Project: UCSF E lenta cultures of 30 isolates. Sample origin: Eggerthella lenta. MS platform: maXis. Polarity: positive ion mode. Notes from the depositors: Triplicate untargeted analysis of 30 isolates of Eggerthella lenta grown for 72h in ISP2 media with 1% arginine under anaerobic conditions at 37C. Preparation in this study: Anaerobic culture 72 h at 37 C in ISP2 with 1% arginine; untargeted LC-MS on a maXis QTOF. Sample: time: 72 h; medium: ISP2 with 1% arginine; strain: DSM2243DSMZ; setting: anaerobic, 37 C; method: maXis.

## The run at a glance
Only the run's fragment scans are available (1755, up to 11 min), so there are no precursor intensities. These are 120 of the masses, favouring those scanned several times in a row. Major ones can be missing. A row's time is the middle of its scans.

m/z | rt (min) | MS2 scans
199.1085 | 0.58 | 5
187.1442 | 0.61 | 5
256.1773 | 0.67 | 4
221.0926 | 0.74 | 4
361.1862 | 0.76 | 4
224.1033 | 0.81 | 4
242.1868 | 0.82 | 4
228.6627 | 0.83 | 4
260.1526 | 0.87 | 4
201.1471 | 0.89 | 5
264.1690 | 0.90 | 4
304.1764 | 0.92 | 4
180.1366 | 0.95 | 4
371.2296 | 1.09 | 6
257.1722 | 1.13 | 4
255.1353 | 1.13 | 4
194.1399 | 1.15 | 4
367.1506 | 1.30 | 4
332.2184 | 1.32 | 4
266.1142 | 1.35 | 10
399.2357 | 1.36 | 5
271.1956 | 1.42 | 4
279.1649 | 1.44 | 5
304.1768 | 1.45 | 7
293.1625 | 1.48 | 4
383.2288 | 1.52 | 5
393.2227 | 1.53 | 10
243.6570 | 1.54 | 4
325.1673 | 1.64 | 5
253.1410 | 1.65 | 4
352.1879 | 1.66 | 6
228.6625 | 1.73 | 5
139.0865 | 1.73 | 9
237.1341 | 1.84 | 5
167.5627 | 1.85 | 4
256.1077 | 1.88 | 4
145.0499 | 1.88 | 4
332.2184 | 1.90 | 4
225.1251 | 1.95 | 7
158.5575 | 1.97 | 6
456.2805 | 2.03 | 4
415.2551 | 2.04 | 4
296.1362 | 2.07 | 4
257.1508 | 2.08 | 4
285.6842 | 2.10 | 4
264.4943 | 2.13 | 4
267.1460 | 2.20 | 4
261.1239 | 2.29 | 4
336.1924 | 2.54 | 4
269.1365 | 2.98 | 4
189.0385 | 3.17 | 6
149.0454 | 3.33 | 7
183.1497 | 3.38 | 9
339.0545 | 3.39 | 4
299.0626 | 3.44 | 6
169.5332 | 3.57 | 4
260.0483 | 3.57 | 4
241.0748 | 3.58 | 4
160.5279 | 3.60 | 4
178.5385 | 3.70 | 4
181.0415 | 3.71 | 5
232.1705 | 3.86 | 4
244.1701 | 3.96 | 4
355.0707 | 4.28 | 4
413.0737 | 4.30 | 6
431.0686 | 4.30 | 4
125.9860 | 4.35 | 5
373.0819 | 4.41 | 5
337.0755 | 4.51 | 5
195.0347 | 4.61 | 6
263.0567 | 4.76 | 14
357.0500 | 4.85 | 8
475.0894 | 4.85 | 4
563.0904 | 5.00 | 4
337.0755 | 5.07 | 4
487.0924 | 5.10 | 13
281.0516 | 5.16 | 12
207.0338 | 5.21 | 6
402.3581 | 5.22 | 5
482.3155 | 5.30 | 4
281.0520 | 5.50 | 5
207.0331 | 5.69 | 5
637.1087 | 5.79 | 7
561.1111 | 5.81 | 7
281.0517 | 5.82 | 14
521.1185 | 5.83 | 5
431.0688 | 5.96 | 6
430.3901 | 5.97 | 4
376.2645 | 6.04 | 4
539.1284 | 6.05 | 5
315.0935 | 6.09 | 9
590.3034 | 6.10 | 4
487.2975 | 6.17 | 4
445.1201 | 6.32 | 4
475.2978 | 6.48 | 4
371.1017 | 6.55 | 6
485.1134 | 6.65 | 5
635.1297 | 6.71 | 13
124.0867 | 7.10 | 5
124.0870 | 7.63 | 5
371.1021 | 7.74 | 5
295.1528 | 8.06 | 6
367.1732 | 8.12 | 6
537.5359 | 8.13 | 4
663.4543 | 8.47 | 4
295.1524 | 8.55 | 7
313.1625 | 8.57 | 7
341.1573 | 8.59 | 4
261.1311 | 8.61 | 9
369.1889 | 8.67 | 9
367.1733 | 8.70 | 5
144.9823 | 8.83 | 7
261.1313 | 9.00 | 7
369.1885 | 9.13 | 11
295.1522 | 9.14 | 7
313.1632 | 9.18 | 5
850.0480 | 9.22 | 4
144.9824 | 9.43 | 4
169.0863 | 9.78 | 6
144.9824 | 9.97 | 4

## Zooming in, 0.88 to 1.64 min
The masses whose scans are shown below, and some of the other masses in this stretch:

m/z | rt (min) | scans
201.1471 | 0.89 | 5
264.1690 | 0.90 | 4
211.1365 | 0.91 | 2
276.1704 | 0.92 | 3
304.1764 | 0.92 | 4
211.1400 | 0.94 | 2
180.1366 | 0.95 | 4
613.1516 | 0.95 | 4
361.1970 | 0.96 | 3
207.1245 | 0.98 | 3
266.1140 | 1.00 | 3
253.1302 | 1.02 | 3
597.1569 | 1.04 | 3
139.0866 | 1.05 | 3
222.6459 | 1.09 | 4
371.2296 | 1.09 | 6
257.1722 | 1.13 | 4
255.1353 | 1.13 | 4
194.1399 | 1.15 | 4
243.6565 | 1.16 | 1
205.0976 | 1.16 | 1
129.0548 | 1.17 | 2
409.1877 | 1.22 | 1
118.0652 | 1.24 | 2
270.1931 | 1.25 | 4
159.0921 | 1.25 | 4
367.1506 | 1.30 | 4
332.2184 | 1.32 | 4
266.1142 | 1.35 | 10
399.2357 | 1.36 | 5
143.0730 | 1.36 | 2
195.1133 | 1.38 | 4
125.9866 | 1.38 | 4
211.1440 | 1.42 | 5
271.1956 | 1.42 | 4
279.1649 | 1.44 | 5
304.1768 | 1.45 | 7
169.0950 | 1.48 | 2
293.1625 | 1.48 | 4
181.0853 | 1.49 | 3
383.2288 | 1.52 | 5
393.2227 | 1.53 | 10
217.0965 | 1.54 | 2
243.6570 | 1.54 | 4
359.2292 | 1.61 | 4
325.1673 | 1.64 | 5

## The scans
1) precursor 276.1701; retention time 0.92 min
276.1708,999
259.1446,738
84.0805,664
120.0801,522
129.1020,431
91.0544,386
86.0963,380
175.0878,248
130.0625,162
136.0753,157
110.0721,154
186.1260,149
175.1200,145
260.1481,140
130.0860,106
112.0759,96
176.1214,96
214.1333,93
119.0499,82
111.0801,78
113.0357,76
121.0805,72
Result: The ion is C15H22N3O2+. Estimated probability 1.00. Likely class: Carboxylic acids and derivatives.
Peaks: 84.0805 C5H10N+; 86.0963 C5H12N+; 91.0544 C7H7+; 110.0721 C5H8N3+; 111.0801 C7H11O+; 112.0759 C6H10NO+; 113.0357 C4H5N2O2+; 119.0499 C8H7O+; 120.0801 C8H10N+; 129.1020 C6H13N2O+; 130.0860 C6H12NO2+; 136.0753 C8H10NO+; 175.0878 C10H11N2O+; 214.1333 C13H16N3+; 259.1446 C15H19N2O2+; 276.1708 precursor
Candidates for C15H21N3O2 [M+H]+, with the chance of each: 3-(4-aminobutyl)-6-benzylpiperazine-2,5-dione, NCCCCC1NC(=O)C(Cc2ccccc2)NC1=O (0.41); something else (0.59)

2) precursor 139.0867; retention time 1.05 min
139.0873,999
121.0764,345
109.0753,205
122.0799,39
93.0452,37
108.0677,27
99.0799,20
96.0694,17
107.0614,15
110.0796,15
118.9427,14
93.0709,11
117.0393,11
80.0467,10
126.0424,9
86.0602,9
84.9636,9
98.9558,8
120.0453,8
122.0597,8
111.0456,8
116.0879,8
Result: The ion is C7H11N2O+. Estimated probability 1.00.
Peaks: 93.0452 C5H5N2+; 99.0799 C6H11O+; 107.0614 C6H7N2+; 109.0753 C6H9N2+; 121.0764 C7H9N2+; 139.0873 precursor

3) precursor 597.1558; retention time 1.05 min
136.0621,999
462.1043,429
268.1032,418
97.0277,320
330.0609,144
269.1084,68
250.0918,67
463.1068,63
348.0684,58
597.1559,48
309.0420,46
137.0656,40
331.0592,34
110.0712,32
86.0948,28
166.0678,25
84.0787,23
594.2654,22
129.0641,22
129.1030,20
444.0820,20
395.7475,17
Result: Likely formula C20H25N10O10P ([M+H]+, ion C20H26N10O10P+). Estimated probability 0.97. Likely class: Purine nucleotides.
Peaks: 97.0277 C5H5O2+; 136.0621 C5H6N5+; 597.1559 precursor
Candidates for C20H25N10O10P [M+H]+, with the chance of each: Nc1ncnc2c1ncn2C1OC(COP(=O)(O)OC2C(CO)OC(n3cnc4c(N)ncnc43)C2O)C(O)C1O (0.46); Nc1ncnc2c1ncn2C1OC(COP(=O)(O)OC2C(O)C(CO)OC2n2cnc3c(N)ncnc32)C(O)C1O (0.18); Nc1ncnc2c1ncn2C1OC(COP(=O)(O)OCC2OC(n3cnc4c(N)ncnc43)C(O)C2O)C(O)C1O (0.03); Nc1ncnc2c1ncn2C1OC(CO)C(OP(=O)(O)OC2C(CO)OC(n3cnc4c(N)ncnc43)C2O)C1O (0.03); something else (0.30)

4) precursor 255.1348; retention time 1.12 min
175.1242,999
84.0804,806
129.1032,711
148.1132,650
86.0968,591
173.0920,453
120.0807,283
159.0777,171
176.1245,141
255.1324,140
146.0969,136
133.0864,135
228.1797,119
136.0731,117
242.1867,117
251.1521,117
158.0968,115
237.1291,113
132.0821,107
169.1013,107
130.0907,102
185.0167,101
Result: Tentative composition C12H19N2O4+. Estimated probability 0.77.
Peaks: 84.0804 C5H10N+; 86.0968 C5H12N+; 120.0807 C8H10N+; 129.1032 C6H13N2O+; 132.0821 C9H10N+; 133.0864 C6H13O3+; 146.0969 C10H12N+; 148.1132 C10H14N+; 158.0968 C11H12N+; 159.0777 C6H11N2O3+; 173.0920 C7H13N2O3+; 175.1242 C11H15N2+; 255.1324 precursor

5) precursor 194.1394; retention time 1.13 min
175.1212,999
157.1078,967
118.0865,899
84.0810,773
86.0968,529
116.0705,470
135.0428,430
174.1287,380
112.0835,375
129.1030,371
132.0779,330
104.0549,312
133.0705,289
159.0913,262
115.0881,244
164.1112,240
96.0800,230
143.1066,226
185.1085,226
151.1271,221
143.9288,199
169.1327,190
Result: Tentative composition C9H16N5+. A better scan would help confirm this. Some main peaks are unassigned, so the spectrum may be mixed.

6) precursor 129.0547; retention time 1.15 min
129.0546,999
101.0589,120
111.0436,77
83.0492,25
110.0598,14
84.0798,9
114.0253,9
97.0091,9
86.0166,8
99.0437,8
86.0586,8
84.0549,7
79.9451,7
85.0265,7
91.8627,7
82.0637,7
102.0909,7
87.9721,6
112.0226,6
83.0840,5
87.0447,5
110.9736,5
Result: Likely formula C6H8O3 ([M+H]+, ion C6H9O3+). A better scan would help confirm this. Estimated probability 0.88.
Peaks: 83.0492 C5H7O+; 87.0447 C4H7O2+; 99.0437 C5H7O2+; 101.0589 C5H9O2+; 111.0436 C6H7O2+; 129.0546 precursor
Candidates for C6H8O3 [M+H]+, with the chance of each: Sotolon, CC1=C(O)C(=O)OC1C (0.12); 2,3-dihydroxy-4-methylcyclopent-2-en-1-one, CC1CC(=O)C(O)=C1O (0.04); 2,3-dihydroxy-4,4-dimethylcyclobut-2-en-1-one, CC1(C)C(=O)C(O)=C1O (0.03); 3-hydroxy-2,4-dimethyl-2H-furan-5-one, CC1=C(O)C(C)OC1=O (0.03); something else (0.78)

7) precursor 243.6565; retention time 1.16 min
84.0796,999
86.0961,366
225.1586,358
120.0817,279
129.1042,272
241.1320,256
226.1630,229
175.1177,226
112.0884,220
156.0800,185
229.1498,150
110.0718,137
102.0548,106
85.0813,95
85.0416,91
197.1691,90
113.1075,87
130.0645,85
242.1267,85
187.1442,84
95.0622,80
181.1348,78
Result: Not annotated.

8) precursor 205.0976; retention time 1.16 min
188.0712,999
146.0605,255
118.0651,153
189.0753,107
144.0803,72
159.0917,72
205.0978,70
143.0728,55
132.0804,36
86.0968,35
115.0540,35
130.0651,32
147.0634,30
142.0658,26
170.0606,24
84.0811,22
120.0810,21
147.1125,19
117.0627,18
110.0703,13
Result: Putatively Tryptophan (C11H12N2O2, [M+H]+): NC(Cc1c[nH]c2ccccc12)C(=O)O The isomer O=C(O)CNCc1c[nH]c2ccccc12 fits about as well. Class: Organoheterocyclic compounds / Indoles and derivatives.
Peaks: 115.0540 C9H7+; 118.0651 C8H8N+; 130.0651 C9H8N+; 132.0804 C9H10N+; 142.0658 C10H8N+; 144.0803 C10H10N+; 146.0605 C9H8NO+; 159.0917 C10H11N2+; 170.0606 C11H8NO+; 188.0712 C11H10NO2+; 205.0978 precursor

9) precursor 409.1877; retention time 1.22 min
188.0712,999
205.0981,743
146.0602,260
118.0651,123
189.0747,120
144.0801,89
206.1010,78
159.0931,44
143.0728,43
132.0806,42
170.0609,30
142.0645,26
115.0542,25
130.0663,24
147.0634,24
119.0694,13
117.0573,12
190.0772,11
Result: Appears at about the same time as scan 8, and together they fit one molecule, C11H12N2O2, as [M+H]+ there and [2M+H]+ here. The ion is then C22H25N4O4+.
Peaks: 118.0651 C8H8N+; 132.0806 C9H10N+; 144.0801 C10H10N+; 146.0602 C9H8NO+; 188.0712 C11H10NO2+; 205.0981 C11H13N2O2+

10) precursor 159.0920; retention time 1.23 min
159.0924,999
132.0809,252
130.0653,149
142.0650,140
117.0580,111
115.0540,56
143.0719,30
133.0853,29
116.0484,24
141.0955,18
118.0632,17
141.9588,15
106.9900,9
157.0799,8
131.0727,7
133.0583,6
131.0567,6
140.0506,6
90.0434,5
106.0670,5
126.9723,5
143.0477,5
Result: Likely formula C10H10N2 ([M+H]+, ion C10H11N2+). Estimated probability 0.96.
Peaks: 115.0540 C9H7+; 117.0580 C8H7N+•; 130.0653 C9H8N+; 132.0809 C9H10N+; 142.0650 C10H8N+; 159.0924 precursor
Candidates for C10H10N2 [M+H]+, with the chance of each: 1,2,3,4-tetrahydropyrrolo[2,3-b]indole, c1ccc2c3c([nH]c2c1)NCC3 (0.29); 4-(1H-pyridin-4-ylidene)-1H-pyridine, C1=CC(=C2C=CNC=C2)C=CN1 (0.07); 3-(aziridin-2-yl)-1H-indole, c1ccc2c(C3CN3)c[nH]c2c1 (0.05); 1,2,3,4-tetrahydropyrrolo[3,4-b]indole, c1ccc2c3c([nH]c2c1)CNC3 (0.05); 2-(1H-indol-3-yl)ethanimine, N=CCc1c[nH]c2ccccc12 (0.04); something else (0.50)

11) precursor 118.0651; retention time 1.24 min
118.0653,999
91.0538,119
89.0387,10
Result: The ion is C8H8N+. Estimated probability 0.99.
Peaks: 89.0387 C7H5+; 91.0538 C7H7+; 118.0653 precursor

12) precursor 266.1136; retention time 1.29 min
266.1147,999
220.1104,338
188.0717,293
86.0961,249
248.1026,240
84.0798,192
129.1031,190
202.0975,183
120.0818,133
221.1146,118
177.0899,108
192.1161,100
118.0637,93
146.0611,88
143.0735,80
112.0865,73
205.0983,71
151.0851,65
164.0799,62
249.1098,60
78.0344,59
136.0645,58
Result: Likely formula C12H15N3O4 ([M+H]+, ion C12H16N3O4+). A better scan would help confirm this. Estimated probability 0.82.
Peaks: 78.0344 C5H4N+; 86.0961 C5H12N+; 112.0865 C5H10N3+; 120.0818 C8H10N+; 129.1031 C6H13N2O+; 143.0735 C10H9N+•; 146.0611 C9H8NO+; 177.0899 C9H11N3O+•; 188.0717 C11H10NO2+; 202.0975 C11H12N3O+; 205.0983 C11H13N2O2+; 248.1026 C12H14N3O3+; 249.1098 C12H15N3O3+•; 266.1147 precursor

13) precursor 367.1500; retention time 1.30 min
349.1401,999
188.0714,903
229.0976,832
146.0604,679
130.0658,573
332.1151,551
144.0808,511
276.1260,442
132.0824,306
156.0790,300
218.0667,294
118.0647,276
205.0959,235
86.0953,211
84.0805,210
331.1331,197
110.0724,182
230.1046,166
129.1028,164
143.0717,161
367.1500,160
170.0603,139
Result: Likely 1-beta-D-Glucopyranosyl-L-tryptophan, NC(Cc1cn(C2OC(CO)C(O)C(O)C2O)c2ccccc12)C(=O)O or a close isomer (C17H22N2O7, [M+H]+). Estimated probability 0.74.
Peaks: 84.0805 C5H10N+; 118.0647 C8H8N+; 129.1028 C6H13N2O+; 130.0658 C9H8N+; 144.0808 C10H10N+; 146.0604 C9H8NO+; 170.0603 C11H8NO+; 188.0714 C11H10NO2+; 218.0667 C8H12NO6+; 229.0976 C13H13N2O2+; 230.1046 C13H14N2O2+•; 332.1151 C17H18NO6+; 349.1401 C17H21N2O6+; 367.1500 precursor
Candidates for C17H22N2O7 [M+H]+, with the chance of each: 1-beta-D-Glucopyranosyl-L-tryptophan, NC(Cc1cn(C2OC(CO)C(O)C(O)C2O)c2ccccc12)C(=O)O (0.11); Tryptophan 2-C-mannoside, NC(Cc1c(C2OC(CO)C(O)C(O)C2O)[nH]c2ccccc12)C(=O)O (0.11); something else (0.78)

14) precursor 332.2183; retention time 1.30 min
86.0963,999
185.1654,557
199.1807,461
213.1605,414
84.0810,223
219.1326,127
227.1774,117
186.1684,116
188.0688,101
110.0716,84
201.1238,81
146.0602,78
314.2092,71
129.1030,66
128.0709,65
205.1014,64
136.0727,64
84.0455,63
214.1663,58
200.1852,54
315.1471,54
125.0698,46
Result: Likely formula C15H29N3O5 ([M+H]+, ion C15H30N3O5+). Estimated probability 0.96. Likely class: Polypeptides.
Peaks: 84.0455 C4H6NO+; 84.0810 C5H10N+; 86.0963 C5H12N+; 110.0716 C5H8N3+; 128.0709 C6H10NO2+; 129.1030 C6H13N2O+; 136.0727 C3H10N3O3+; 146.0602 C9H8NO+; 185.1654 C10H21N2O+; 199.1807 C11H23N2O+; 201.1238 C9H17N2O3+; 213.1605 C11H21N2O2+; 314.2092 C15H28N3O4+
Candidates for C15H29N3O5 [M+H]+, with the chance of each: Ile-Val-Thr, CCC(C)C(N)C(=O)NC(C(=O)NC(C(=O)O)C(C)O)C(C)C (0.26); Leu-Val-Thr, CC(C)CC(N)C(=O)NC(C(=O)NC(C(=O)O)C(C)O)C(C)C (0.21); something else (0.53)

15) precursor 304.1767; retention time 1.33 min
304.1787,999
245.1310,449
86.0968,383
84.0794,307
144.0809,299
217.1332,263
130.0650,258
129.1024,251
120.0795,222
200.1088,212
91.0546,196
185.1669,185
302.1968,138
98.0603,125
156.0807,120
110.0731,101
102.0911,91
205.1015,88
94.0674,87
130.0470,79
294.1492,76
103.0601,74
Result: The ion is C15H22N5O2+. A better scan would help confirm this.

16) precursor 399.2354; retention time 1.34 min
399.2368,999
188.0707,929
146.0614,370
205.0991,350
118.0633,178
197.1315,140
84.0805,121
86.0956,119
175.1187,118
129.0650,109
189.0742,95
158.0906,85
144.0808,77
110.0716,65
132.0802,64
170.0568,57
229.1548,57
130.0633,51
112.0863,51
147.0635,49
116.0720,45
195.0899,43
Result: Tentatively Pyroglutamylisoleucylarginine, CCC(C)C(NC(=O)C1CCC(=O)N1)C(=O)NC(CCCN=C(N)N)C(=O)O or a related isomer (C17H30N6O5, [M+H]+). Estimated probability 0.66.
Peaks: 84.0805 C5H10N+; 86.0956 C5H12N+; 110.0716 C5H8N3+; 112.0863 C5H10N3+; 132.0802 C9H10N+; 144.0808 C10H10N+; 170.0568 C6H8N3O3+; 175.1187 C6H15N4O2+; 188.0707 C11H10NO2+; 229.1548 C11H21N2O3+; 399.2368 precursor

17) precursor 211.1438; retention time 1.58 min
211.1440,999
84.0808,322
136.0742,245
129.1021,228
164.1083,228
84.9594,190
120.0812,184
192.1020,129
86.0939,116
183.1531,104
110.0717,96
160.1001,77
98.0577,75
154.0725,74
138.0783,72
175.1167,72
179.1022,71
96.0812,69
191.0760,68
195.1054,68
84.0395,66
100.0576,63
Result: Tentative composition C11H19N2O2+.

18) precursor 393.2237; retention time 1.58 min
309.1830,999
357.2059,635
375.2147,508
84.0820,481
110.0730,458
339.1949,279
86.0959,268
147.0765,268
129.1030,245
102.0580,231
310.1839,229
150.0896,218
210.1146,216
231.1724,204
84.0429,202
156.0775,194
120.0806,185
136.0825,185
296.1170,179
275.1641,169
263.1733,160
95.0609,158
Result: Tentative composition C17H33N2O8+. A better scan would help confirm this. Estimated probability 0.81.
Peaks: 86.0959 C5H12N+; 95.0609 C5H7N2+; 120.0806 C8H10N+; 129.1030 C6H13N2O+; 147.0765 C5H11N2O3+; 210.1146 C14H14N2+•; 309.1830 C16H25N2O4+; 375.2147 C17H31N2O7+

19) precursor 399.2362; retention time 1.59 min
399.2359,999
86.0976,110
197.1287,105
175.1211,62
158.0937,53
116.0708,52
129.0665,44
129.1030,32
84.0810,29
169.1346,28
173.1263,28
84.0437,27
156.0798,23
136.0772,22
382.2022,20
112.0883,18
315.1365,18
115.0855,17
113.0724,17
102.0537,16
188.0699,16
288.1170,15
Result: Tentatively Pyroglutamylisoleucylarginine, CCC(C)C(NC(=O)C1CCC(=O)N1)C(=O)NC(CCCN=C(N)N)C(=O)O or a related isomer (C17H30N6O5, [M+H]+). Estimated probability 0.65.
Peaks: 84.0437 C4H6NO+; 84.0810 C5H10N+; 86.0976 C5H12N+; 116.0708 C5H10NO2+; 129.0665 C5H9N2O2+; 129.1030 C6H13N2O+; 169.1346 C9H17N2O+; 197.1287 C10H17N2O2+; 288.1170 C9H16N6O5+•; 399.2359 precursor
Candidates for C17H30N6O5 [M+H]+, with the chance of each: Pyroglutamylisoleucylarginine, CCC(C)C(NC(=O)C1CCC(=O)N1)C(=O)NC(CCCN=C(N)N)C(=O)O (0.19); CC(C)CC(NC(=O)C1CCC(=O)N1)C(=O)NC(CCCN=C(N)N)C(=O)O (0.05); something else (0.76)

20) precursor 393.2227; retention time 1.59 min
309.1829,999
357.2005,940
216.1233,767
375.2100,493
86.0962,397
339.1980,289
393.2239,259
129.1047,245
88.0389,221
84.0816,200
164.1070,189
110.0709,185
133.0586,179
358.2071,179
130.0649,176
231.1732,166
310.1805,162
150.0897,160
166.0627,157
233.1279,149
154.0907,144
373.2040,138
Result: Tentative composition C17H33N2O8+. A better scan would help confirm this. Estimated probability 0.82.
Peaks: 84.0816 C5H10N+; 86.0962 C5H12N+; 88.0389 C3H6NO2+; 130.0649 C9H8N+; 164.1070 C10H14NO+; 166.0627 C9H10O3+•; 216.1233 C10H18NO4+; 309.1829 C16H25N2O4+; 357.2005 C17H29N2O6+; 393.2239 precursor

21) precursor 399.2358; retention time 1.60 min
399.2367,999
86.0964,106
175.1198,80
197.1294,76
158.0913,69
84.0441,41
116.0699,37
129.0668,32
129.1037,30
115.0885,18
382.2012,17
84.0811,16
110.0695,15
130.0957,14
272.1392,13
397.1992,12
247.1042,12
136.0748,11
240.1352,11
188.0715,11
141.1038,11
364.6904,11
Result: Likely formula C17H30N6O5 ([M+H]+, ion C17H31N6O5+). Estimated probability 0.90. Likely class: Polypeptides.
Peaks: 84.0441 C4H6NO+; 84.0811 C5H10N+; 86.0964 C5H12N+; 116.0699 C5H10NO2+; 129.0668 C5H9N2O2+; 136.0748 C6H8N4+•; 175.1198 C6H15N4O2+; 188.0715 C11H10NO2+; 197.1294 C10H17N2O2+; 240.1352 C11H18N3O3+; 247.1042 C8H15N4O5+; 272.1392 C15H18N3O2+
Candidates for C17H30N6O5 [M+H]+, with the chance of each: CC(C)CC(NC(=O)C1CCC(=O)N1)C(=O)NC(CCCN=C(N)N)C(=O)O (0.13); Pyroglutamylisoleucylarginine, CCC(C)C(NC(=O)C1CCC(=O)N1)C(=O)NC(CCCN=C(N)N)C(=O)O (0.08); something else (0.79)

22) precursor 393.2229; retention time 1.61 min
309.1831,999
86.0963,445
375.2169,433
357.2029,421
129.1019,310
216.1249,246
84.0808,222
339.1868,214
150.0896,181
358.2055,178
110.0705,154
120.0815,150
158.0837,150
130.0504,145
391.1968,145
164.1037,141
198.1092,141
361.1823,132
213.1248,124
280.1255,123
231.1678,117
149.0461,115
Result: Tentative composition C17H33N2O8+. A better scan would help confirm this. Estimated probability 0.82.
Peaks: 84.0808 C5H10N+; 86.0963 C5H12N+; 120.0815 C8H10N+; 129.1019 C6H13N2O+; 130.0504 C5H8NO3+; 158.0837 C10H10N2+•; 213.1248 C10H17N2O3+; 216.1249 C13H16N2O+•; 309.1831 C16H25N2O4+; 357.2029 C17H29N2O6+

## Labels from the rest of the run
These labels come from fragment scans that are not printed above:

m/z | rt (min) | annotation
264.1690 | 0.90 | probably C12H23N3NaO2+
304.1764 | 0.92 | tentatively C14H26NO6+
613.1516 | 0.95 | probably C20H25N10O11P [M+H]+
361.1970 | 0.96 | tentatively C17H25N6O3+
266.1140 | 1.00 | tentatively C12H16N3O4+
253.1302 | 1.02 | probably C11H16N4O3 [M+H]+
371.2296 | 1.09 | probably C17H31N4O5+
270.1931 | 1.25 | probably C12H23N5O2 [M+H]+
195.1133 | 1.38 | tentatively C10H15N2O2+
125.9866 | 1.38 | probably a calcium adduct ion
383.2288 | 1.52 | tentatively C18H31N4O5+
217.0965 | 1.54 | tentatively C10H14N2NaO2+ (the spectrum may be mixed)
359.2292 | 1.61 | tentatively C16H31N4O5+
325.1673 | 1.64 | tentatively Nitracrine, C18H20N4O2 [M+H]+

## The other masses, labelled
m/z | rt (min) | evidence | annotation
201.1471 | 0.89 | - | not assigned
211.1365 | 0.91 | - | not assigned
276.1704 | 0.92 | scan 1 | C15H22N3O2+
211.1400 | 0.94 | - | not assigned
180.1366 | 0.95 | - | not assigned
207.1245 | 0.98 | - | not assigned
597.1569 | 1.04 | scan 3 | probably C20H25N10O10P [M+H]+
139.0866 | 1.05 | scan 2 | C7H11N2O+
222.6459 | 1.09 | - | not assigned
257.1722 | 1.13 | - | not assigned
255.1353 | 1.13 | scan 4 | tentatively C12H19N2O4+
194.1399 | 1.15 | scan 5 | tentatively C9H16N5+ (the spectrum may be mixed)
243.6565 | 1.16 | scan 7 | not assigned
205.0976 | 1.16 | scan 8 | putatively Tryptophan or an isomer, C11H12N2O2 [M+H]+
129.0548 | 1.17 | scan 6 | probably C6H8O3 [M+H]+
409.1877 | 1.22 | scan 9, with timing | probably [2M+H]+ of the molecule that gives 205.0976 (putatively Tryptophan or an isomer)
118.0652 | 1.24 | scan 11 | C8H8N+
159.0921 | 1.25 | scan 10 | probably C10H10N2 [M+H]+
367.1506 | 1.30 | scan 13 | likely 1-beta-D-Glucopyranosyl-L-tryptophan or an isomer, C17H22N2O7 [M+H]+
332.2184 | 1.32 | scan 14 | probably C15H29N3O5 [M+H]+
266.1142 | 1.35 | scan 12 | probably C12H15N3O4 [M+H]+
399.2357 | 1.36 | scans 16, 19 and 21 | tentatively Pyroglutamylisoleucylarginine or an isomer, C17H30N6O5 [M+H]+
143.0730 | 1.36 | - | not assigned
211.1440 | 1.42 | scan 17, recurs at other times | tentatively C11H19N2O2+ (perhaps background, or a peak's tail)
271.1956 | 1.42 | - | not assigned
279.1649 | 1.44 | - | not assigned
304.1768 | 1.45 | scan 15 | probably C15H22N5O2+
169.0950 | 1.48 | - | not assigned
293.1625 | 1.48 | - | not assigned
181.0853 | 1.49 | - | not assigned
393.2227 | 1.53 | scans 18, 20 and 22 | tentatively C17H33N2O8+
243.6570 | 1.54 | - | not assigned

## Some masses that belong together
- At 1.16 min, 2 masses probably come from one molecule, putatively Tryptophan or an isomer (C11H12N2O2): 205.0976 [M+H]+ and 409.1877 [2M+H]+.